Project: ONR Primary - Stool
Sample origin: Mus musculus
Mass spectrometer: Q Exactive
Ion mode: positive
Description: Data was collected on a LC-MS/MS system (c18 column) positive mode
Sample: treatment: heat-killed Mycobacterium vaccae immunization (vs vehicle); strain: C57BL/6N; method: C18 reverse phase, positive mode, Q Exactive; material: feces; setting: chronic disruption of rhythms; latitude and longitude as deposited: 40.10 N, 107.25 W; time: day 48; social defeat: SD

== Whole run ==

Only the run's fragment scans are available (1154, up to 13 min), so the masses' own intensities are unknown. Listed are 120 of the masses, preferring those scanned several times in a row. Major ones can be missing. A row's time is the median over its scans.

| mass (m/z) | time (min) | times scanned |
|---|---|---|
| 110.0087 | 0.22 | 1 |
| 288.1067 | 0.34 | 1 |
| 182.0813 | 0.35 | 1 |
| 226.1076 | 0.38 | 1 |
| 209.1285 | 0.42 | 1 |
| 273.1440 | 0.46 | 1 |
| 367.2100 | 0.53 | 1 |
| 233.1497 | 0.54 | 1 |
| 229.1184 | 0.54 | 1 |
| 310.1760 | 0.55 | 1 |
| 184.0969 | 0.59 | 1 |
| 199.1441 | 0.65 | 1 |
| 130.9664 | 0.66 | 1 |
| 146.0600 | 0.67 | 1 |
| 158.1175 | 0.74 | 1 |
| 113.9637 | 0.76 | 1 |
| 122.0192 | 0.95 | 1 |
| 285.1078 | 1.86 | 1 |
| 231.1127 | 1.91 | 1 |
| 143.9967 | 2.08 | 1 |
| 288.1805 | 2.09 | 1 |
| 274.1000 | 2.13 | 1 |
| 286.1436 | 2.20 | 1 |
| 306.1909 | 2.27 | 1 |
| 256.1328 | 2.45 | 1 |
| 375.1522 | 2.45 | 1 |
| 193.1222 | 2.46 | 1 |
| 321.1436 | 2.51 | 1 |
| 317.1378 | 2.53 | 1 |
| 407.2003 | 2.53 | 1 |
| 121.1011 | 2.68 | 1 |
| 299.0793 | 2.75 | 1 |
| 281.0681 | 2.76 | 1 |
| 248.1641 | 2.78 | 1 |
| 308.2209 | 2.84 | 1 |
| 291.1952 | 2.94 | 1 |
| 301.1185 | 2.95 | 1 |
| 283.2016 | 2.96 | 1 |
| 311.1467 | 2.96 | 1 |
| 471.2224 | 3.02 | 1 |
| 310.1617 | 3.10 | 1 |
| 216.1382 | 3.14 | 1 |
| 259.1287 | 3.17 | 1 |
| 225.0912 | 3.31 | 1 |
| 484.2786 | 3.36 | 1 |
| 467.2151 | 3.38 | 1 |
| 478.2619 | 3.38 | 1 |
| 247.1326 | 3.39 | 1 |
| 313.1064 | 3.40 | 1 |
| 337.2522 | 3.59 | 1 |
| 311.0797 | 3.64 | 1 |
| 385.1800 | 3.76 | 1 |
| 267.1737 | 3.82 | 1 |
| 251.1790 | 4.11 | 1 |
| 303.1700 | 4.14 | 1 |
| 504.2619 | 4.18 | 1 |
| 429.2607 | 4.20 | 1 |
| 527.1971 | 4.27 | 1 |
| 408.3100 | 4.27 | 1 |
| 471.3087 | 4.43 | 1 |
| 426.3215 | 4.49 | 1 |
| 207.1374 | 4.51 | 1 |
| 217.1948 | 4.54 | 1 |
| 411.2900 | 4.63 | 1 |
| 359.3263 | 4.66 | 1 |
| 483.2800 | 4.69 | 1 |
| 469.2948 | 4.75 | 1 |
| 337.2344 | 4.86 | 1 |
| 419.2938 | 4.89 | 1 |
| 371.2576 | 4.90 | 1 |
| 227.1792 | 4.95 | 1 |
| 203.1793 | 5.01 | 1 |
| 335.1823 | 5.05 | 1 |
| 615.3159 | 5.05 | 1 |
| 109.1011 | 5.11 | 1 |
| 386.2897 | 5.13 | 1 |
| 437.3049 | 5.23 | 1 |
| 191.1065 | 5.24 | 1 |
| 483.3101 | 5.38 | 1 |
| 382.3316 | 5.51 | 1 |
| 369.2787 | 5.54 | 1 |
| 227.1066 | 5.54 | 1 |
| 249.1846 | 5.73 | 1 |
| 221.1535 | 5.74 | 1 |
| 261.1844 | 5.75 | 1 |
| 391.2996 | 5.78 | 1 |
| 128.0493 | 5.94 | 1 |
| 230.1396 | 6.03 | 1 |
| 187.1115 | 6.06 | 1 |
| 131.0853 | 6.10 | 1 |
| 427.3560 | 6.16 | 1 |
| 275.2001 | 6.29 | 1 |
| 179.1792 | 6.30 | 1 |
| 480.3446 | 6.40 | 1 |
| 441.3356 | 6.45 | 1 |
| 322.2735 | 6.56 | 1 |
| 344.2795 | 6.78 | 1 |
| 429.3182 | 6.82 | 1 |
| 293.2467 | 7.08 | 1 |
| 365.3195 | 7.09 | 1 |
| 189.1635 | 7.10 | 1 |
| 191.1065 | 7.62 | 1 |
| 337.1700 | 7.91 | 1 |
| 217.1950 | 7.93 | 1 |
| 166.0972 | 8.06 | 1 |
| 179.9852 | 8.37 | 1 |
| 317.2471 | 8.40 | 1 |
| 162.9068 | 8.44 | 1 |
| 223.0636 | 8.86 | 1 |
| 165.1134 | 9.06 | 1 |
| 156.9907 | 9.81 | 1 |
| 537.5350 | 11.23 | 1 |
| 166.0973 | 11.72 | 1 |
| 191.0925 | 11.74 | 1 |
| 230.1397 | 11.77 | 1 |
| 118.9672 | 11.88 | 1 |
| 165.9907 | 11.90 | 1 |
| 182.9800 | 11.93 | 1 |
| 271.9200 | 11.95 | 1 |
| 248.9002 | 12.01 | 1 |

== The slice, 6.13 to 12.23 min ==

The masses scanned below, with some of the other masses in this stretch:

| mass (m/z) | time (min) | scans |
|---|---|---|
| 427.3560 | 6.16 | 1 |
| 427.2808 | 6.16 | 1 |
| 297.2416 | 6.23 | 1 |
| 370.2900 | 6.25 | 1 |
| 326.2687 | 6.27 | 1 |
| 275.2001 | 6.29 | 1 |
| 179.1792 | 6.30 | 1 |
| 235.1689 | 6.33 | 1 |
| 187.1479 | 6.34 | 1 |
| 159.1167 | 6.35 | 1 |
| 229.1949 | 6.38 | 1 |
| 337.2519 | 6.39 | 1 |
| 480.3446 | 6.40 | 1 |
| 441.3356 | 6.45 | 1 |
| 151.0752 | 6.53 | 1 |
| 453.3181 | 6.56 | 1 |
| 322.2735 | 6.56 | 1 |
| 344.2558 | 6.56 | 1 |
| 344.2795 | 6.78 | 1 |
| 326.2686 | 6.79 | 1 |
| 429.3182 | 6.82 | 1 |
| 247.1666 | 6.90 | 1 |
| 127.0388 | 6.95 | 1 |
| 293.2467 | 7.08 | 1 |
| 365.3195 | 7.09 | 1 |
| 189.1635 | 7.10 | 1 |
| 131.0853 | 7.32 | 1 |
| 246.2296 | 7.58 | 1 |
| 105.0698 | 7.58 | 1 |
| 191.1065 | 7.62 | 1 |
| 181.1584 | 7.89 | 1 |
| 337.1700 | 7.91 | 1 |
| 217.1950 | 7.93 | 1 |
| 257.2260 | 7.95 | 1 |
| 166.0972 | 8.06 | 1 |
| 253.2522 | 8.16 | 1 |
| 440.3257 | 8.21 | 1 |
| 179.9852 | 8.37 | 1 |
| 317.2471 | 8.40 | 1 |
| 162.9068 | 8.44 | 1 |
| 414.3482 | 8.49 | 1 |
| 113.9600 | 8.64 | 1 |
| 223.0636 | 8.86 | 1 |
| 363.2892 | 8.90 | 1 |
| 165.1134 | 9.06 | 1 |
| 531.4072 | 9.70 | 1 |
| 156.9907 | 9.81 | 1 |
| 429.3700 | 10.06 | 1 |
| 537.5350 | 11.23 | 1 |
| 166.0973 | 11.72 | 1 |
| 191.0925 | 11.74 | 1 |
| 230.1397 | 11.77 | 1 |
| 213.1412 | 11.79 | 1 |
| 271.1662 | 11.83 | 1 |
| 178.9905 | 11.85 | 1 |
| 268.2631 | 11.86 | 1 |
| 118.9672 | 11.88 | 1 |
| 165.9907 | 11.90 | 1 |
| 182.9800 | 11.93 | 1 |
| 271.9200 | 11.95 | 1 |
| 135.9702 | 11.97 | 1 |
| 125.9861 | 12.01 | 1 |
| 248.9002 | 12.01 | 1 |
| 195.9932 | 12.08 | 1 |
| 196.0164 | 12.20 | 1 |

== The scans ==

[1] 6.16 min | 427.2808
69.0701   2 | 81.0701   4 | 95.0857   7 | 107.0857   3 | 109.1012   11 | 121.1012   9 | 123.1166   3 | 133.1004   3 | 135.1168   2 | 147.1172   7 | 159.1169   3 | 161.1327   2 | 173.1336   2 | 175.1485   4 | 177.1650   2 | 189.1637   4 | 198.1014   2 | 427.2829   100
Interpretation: Best ion formula, uncertain: C25H40NaO4+.
Assigned peaks:
427.2829: C25H40NaO4+ (precursor)
198.1014: C12H15NaO+•
189.1637: C14H21+
175.1485: C13H19+
161.1327: C12H17+
159.1169: C12H15+
147.1172: C11H15+
135.1168: C10H15+
133.1004: C10H13+
123.1166: C9H15+
121.1012: C9H13+
109.1012: C8H13+
107.0857: C8H11+
95.0857: C7H11+
81.0701: C6H9+
69.0701: C5H9+

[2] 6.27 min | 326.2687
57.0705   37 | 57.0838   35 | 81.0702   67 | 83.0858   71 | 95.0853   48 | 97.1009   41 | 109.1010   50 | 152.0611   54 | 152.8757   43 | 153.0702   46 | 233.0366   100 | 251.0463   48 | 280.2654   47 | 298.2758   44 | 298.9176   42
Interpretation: The ion is C19H36NO3+.

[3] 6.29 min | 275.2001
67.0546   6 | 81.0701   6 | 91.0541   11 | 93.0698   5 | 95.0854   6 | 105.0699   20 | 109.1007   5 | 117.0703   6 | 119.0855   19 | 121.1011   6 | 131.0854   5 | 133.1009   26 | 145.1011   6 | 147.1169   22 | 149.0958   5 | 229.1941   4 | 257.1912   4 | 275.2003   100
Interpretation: The ion is C18H27O2+. Class: Fatty Acyls.
Assigned peaks:
275.2003: C18H27O2+ (precursor)
229.1941: C17H25+
149.0958: C10H13O+
147.1169: C11H15+
145.1011: C11H13+
133.1009: C10H13+
131.0854: C10H11+
121.1011: C9H13+
119.0855: C9H11+
117.0703: C9H9+
109.1007: C8H13+
105.0699: C8H9+
95.0854: C7H11+
93.0698: C7H9+
91.0541: C7H7+
81.0701: C6H9+
67.0546: C5H7+

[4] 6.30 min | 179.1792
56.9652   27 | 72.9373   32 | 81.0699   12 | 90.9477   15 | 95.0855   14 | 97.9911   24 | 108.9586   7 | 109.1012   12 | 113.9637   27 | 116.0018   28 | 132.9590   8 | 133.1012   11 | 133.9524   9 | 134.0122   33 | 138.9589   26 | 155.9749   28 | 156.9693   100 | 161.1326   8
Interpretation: The ion is C13H23+. A better scan would help confirm this. Much of the strong signal is not assigned to this ion.

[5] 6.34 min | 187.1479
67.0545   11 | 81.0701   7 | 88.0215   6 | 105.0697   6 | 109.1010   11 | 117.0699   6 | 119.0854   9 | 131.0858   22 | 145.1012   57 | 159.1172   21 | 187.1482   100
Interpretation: The ion is C14H19+.
Assigned peaks:
187.1482: C14H19+ (precursor)
159.1172: C12H15+
145.1012: C11H13+
131.0858: C10H11+
119.0854: C9H11+
117.0699: C9H9+
109.1010: C8H13+
105.0697: C8H9+
81.0701: C6H9+
67.0545: C5H7+

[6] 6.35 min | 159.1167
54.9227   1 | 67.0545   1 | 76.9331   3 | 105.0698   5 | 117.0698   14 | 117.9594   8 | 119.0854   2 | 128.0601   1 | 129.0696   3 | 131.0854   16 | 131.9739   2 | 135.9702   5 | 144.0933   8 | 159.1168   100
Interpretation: The ion is C12H15+.
Assigned peaks:
159.1168: C12H15+ (precursor)
144.0933: C11H12+•
131.0854: C10H11+
129.0696: C10H9+
119.0854: C9H11+
117.0698: C9H9+
105.0698: C8H9+
67.0545: C5H7+

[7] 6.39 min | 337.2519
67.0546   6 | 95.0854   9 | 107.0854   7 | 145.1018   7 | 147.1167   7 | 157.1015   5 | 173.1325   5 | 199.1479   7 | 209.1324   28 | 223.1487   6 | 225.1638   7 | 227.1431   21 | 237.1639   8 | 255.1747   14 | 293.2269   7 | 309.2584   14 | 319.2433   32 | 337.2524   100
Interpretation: The ion is C24H33O+. Possibly formed in the source.
Assigned peaks:
337.2524: C24H33O+ (precursor)
309.2584: C23H33+
293.2269: C22H29+
255.1747: C18H23O+
237.1639: C18H21+
227.1431: C16H19O+
225.1638: C17H21+
223.1487: C17H19+
209.1324: C16H17+
199.1479: C15H19+
173.1325: C13H17+
157.1015: C12H13+
147.1167: C11H15+
145.1018: C11H13+
107.0854: C8H11+
95.0854: C7H11+
67.0546: C5H7+

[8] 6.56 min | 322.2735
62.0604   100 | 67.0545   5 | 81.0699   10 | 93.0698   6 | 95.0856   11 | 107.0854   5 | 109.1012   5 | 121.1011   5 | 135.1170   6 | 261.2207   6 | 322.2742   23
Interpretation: Tentatively the lipid NAE 18:3 (C20H35NO2, [M+H]+).
Assigned peaks:
322.2742: C20H36NO2+ (precursor)
261.2207: C18H29O+
135.1170: C10H15+
121.1011: C9H13+
109.1012: C8H13+
107.0854: C8H11+
95.0856: C7H11+
93.0698: C7H9+
81.0699: C6H9+
67.0545: C5H7+
62.0604: C2H8NO+

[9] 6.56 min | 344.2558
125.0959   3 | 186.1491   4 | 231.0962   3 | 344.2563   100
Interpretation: Appears at about the same time as scan 8, and the two masses fit one molecule, C20H35NO2, as [M+H]+ there and [M+Na]+ here. That would make the ion C20H35NNaO2+.
Candidates for C20H35NO2 [M+Na]+, with the chance of each:
0.11 Dihexyverine, O=C(OCCN1CCCCC1)C1(C2CCCCC2)CCCCC1
0.89 not listed
Assigned peaks:
344.2563: C20H35NNaO2+ (precursor)
186.1491: C10H20NO2+
125.0959: C8H13O+

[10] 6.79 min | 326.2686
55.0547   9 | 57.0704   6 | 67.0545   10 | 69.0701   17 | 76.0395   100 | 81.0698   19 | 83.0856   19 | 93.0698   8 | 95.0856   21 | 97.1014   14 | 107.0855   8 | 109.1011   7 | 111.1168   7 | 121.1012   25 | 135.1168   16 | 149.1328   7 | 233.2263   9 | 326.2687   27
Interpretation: Probably FA 17:1 amide of glycine, C19H35NO3, as [M+H]+.
Assigned peaks:
326.2687: C19H36NO3+ (precursor)
233.2263: C17H29+
149.1328: C11H17+
135.1168: C10H15+
121.1012: C9H13+
111.1168: C8H15+
109.1011: C8H13+
107.0855: C8H11+
97.1014: C7H13+
95.0856: C7H11+
93.0698: C7H9+
83.0856: C6H11+
81.0698: C6H9+
76.0395: C2H6NO2+
69.0701: C5H9+
67.0545: C5H7+
57.0704: C4H9+
55.0547: C4H7+

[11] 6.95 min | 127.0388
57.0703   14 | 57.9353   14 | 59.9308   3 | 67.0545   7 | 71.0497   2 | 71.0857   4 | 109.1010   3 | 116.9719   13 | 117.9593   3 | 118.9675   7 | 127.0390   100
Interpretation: Best ion formula, uncertain: C6H7O3+. Possibly formed in the source.

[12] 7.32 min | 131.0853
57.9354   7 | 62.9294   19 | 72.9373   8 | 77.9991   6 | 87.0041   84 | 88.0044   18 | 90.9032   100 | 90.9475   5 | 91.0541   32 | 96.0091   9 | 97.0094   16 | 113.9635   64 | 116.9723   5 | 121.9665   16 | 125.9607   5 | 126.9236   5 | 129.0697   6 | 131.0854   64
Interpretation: Best ion formula, uncertain: C10H11+. Much of the strong signal is not assigned to this ion.

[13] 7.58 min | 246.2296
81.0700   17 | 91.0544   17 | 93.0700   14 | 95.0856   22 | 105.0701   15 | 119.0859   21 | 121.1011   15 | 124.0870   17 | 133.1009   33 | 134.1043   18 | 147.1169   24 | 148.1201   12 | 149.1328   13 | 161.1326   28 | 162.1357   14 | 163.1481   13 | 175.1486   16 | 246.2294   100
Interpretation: Best ion formula, uncertain: C18H29+. What was isolated is the M+1 isotope of that ion.

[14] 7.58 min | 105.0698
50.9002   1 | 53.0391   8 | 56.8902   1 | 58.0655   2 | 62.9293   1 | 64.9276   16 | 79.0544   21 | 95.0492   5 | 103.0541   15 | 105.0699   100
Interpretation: The ion is C8H9+.

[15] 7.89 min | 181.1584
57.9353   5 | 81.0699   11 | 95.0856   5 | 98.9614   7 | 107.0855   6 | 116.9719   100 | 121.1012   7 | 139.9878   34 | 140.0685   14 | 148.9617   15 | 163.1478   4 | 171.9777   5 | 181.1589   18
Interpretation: The ion is C12H21O+. Much of the strong signal is not assigned to this ion.

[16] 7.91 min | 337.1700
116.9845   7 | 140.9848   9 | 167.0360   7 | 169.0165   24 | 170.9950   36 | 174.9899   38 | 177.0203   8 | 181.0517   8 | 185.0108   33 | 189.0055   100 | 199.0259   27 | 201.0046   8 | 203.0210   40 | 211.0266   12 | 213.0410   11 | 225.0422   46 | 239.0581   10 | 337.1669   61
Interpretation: Probably not a sample metabolite as such: nickel adduct ion, NiC15H35O2S+.

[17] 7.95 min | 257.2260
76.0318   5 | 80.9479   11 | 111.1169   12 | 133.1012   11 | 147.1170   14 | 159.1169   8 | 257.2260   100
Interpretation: Best ion formula, uncertain: C19H29+.
Assigned peaks:
257.2260: C19H29+ (precursor)
159.1169: C12H15+
147.1170: C11H15+
133.1012: C10H13+
111.1169: C8H15+

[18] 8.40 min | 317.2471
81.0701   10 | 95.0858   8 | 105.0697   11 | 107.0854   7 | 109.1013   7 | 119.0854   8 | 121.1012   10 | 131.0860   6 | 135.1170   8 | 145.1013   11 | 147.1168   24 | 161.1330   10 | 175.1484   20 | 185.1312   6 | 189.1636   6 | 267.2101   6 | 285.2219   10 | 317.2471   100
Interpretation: Tentatively the lipid FA 20:5 methyl ester (C21H32O2, [M+H]+).
Assigned peaks:
317.2471: C21H33O2+ (precursor)
285.2219: C20H29O+
267.2101: C20H27+
189.1636: C14H21+
175.1484: C13H19+
161.1330: C12H17+
147.1168: C11H15+
145.1013: C11H13+
135.1170: C10H15+
131.0860: C10H11+
121.1012: C9H13+
119.0854: C9H11+
109.1013: C8H13+
107.0854: C8H11+
105.0697: C8H9+
95.0858: C7H11+
81.0701: C6H9+

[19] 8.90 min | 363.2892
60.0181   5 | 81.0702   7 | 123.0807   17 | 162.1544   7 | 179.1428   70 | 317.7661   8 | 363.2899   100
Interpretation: Tentative formulas, best first: C23H39O3+, score 0.74. If C23H39O3+: fragments: 179.1428 C12H19O+, 123.0807 C8H11O+, 81.0702 C6H9+. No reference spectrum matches.

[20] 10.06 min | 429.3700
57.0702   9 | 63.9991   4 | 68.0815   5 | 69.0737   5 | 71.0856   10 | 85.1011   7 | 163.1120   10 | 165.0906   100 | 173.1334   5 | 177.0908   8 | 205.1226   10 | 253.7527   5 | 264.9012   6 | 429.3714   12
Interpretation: Best ion formula, uncertain: C29H49O2+.
Candidates, with the chance of each:
0.20 Cc1c(C)c2c(c(C)c1O)CCC(C)(C=CCC(C)CCCC(C)CCCC(C)C)O2 as [M+H]+
0.04 13-hydroxy-alpha-tocopherol, Cc1c(C)c2c(c(C)c1O)CCC(C)(CCCC(C)CCCC(C)CCCC(C)CO)O2 as [M+H-H2O]+
0.03 Cc1c(C)c2c(c(C)c1O)CCC(C)(CCCC(C)CCCC(C)CCCC(C)(C)O)O2 as [M+H-H2O]+
0.03 Cc1c(C)c2c(c(C)c1O)CCC(C)(CCCC(C)CCCC(C)CCC1CC1C)O2 as [M+H]+
0.70 not listed
Assigned peaks:
429.3714: C29H49O2+ (precursor)
205.1226: C13H17O2+
177.0908: C11H13O2+
173.1334: C13H17+
165.0906: C10H13O2+
163.1120: C11H15O+
85.1011: C6H13+
71.0856: C5H11+
57.0702: C4H9+

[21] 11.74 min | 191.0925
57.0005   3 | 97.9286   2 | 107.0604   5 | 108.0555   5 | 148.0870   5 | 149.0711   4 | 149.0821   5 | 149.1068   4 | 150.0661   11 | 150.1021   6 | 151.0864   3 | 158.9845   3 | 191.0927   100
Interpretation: Best ion formula, uncertain: C9H11N4O+.
Assigned peaks:
191.0927: C9H11N4O+ (precursor)
151.0864: C8H11N2O+
150.0661: C7H8N3O+
149.0821: C7H9N4+
149.0711: C8H9N2O+
148.0870: C8H10N3+
108.0555: C5H6N3+
107.0604: C6H7N2+

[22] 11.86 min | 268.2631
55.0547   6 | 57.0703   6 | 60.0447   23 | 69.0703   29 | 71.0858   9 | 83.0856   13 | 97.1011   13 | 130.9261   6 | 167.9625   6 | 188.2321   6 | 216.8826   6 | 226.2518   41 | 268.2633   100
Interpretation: Likely formula C17H33NO ([M+H]+, ion C17H34NO+).
Candidates for C17H33NO [M+H]+, with the chance of each:
0.26 N-[(E)-pentadec-2-enyl]acetamide, CCCCCCCCCCCCC=CCNC(C)=O
0.74 not listed
Assigned peaks:
268.2633: C17H34NO+ (precursor)
97.1011: C7H13+
83.0856: C6H11+
71.0858: C5H11+
69.0703: C5H9+
60.0447: C2H6NO+
57.0703: C4H9+
55.0547: C4H7+

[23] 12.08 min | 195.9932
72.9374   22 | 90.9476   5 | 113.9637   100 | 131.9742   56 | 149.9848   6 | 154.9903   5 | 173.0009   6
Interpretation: Reads as inorganic or metal-containing ion.

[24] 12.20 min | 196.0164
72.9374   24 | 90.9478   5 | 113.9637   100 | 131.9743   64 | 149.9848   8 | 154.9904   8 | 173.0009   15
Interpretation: Reads as inorganic or metal-containing ion.

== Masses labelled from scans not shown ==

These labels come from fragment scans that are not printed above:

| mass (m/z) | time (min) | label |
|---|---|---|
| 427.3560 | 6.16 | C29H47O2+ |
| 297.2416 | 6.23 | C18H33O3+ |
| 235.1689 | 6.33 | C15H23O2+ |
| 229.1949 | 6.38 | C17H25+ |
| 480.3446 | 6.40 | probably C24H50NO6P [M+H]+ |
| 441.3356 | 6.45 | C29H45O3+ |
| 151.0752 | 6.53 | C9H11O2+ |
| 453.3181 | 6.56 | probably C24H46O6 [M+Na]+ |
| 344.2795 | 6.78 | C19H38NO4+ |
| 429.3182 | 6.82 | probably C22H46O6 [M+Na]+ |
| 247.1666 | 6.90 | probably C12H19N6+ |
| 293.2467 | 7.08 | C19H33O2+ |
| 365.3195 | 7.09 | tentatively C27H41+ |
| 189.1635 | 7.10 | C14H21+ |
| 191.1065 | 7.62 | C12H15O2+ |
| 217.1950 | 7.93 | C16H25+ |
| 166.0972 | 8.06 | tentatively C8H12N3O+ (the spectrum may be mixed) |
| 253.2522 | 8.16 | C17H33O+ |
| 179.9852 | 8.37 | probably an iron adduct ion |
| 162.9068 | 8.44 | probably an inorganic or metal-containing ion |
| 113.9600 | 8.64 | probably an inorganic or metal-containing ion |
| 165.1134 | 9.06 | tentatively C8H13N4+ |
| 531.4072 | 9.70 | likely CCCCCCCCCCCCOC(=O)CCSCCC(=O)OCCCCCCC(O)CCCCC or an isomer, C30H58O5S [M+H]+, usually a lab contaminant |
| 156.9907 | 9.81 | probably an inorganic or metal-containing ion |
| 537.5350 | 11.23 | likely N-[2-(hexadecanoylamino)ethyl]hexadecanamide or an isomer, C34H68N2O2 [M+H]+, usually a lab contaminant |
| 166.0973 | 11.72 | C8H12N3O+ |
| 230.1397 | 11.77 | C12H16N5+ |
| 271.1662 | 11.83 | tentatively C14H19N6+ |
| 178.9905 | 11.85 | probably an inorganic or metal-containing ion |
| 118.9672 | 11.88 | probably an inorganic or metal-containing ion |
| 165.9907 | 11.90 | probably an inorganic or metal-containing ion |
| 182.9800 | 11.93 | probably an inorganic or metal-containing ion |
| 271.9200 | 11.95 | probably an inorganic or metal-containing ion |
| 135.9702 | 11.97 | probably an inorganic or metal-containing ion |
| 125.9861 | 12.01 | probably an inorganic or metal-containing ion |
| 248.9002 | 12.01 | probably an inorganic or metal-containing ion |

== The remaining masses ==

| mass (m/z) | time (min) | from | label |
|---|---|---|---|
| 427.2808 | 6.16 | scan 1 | tentatively C25H40NaO4+ |
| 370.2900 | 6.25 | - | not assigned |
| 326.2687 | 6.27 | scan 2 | probably C19H36NO3+ |
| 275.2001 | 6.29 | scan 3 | C18H27O2+ |
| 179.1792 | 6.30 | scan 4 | probably C13H23+ (the spectrum may be mixed) |
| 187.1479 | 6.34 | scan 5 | C14H19+ |
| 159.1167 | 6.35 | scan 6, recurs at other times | C12H15+ (perhaps background, or a peak's tail) |
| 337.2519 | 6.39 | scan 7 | C24H33O+ |
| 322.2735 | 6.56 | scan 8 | tentatively NAE 18:3, C20H35NO2 [M+H]+ |
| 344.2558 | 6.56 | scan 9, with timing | probably [M+Na]+ of the molecule that gives 322.2735 (tentatively NAE 18:3) |
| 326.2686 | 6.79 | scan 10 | likely FA 17:1 amide of glycine, C19H35NO3 [M+H]+ |
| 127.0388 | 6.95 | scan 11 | tentatively C6H7O3+ |
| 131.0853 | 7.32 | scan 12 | tentatively C10H11+ (the spectrum may be mixed) |
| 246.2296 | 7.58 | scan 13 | perhaps an isotope peak of C18H29+ |
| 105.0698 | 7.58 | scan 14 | probably C8H9+ |
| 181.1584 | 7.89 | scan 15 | probably C12H21O+ (the spectrum may be mixed) |
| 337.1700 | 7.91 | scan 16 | probably a nickel adduct ion |
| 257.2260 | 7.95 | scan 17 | tentatively C19H29+ |
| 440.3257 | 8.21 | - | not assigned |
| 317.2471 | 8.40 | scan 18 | tentatively FA 20:5 methyl ester, C21H32O2 [M+H]+ |
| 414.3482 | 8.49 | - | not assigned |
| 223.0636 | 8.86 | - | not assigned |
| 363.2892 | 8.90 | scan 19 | not assigned |
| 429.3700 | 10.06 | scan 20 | tentatively C29H49O2+ |
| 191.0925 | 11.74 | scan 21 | tentatively C9H11N4O+ |
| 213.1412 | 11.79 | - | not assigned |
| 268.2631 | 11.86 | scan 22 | probably C17H33NO [M+H]+ |
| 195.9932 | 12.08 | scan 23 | probably an inorganic or metal-containing ion |
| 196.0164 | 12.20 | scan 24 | probably an inorganic or metal-containing ion |

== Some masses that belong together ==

- At 6.56 min, 2 masses probably come from one molecule, tentatively NAE 18:3 (C20H35NO2): 322.2735 [M+H]+ and 344.2558 [M+Na]+.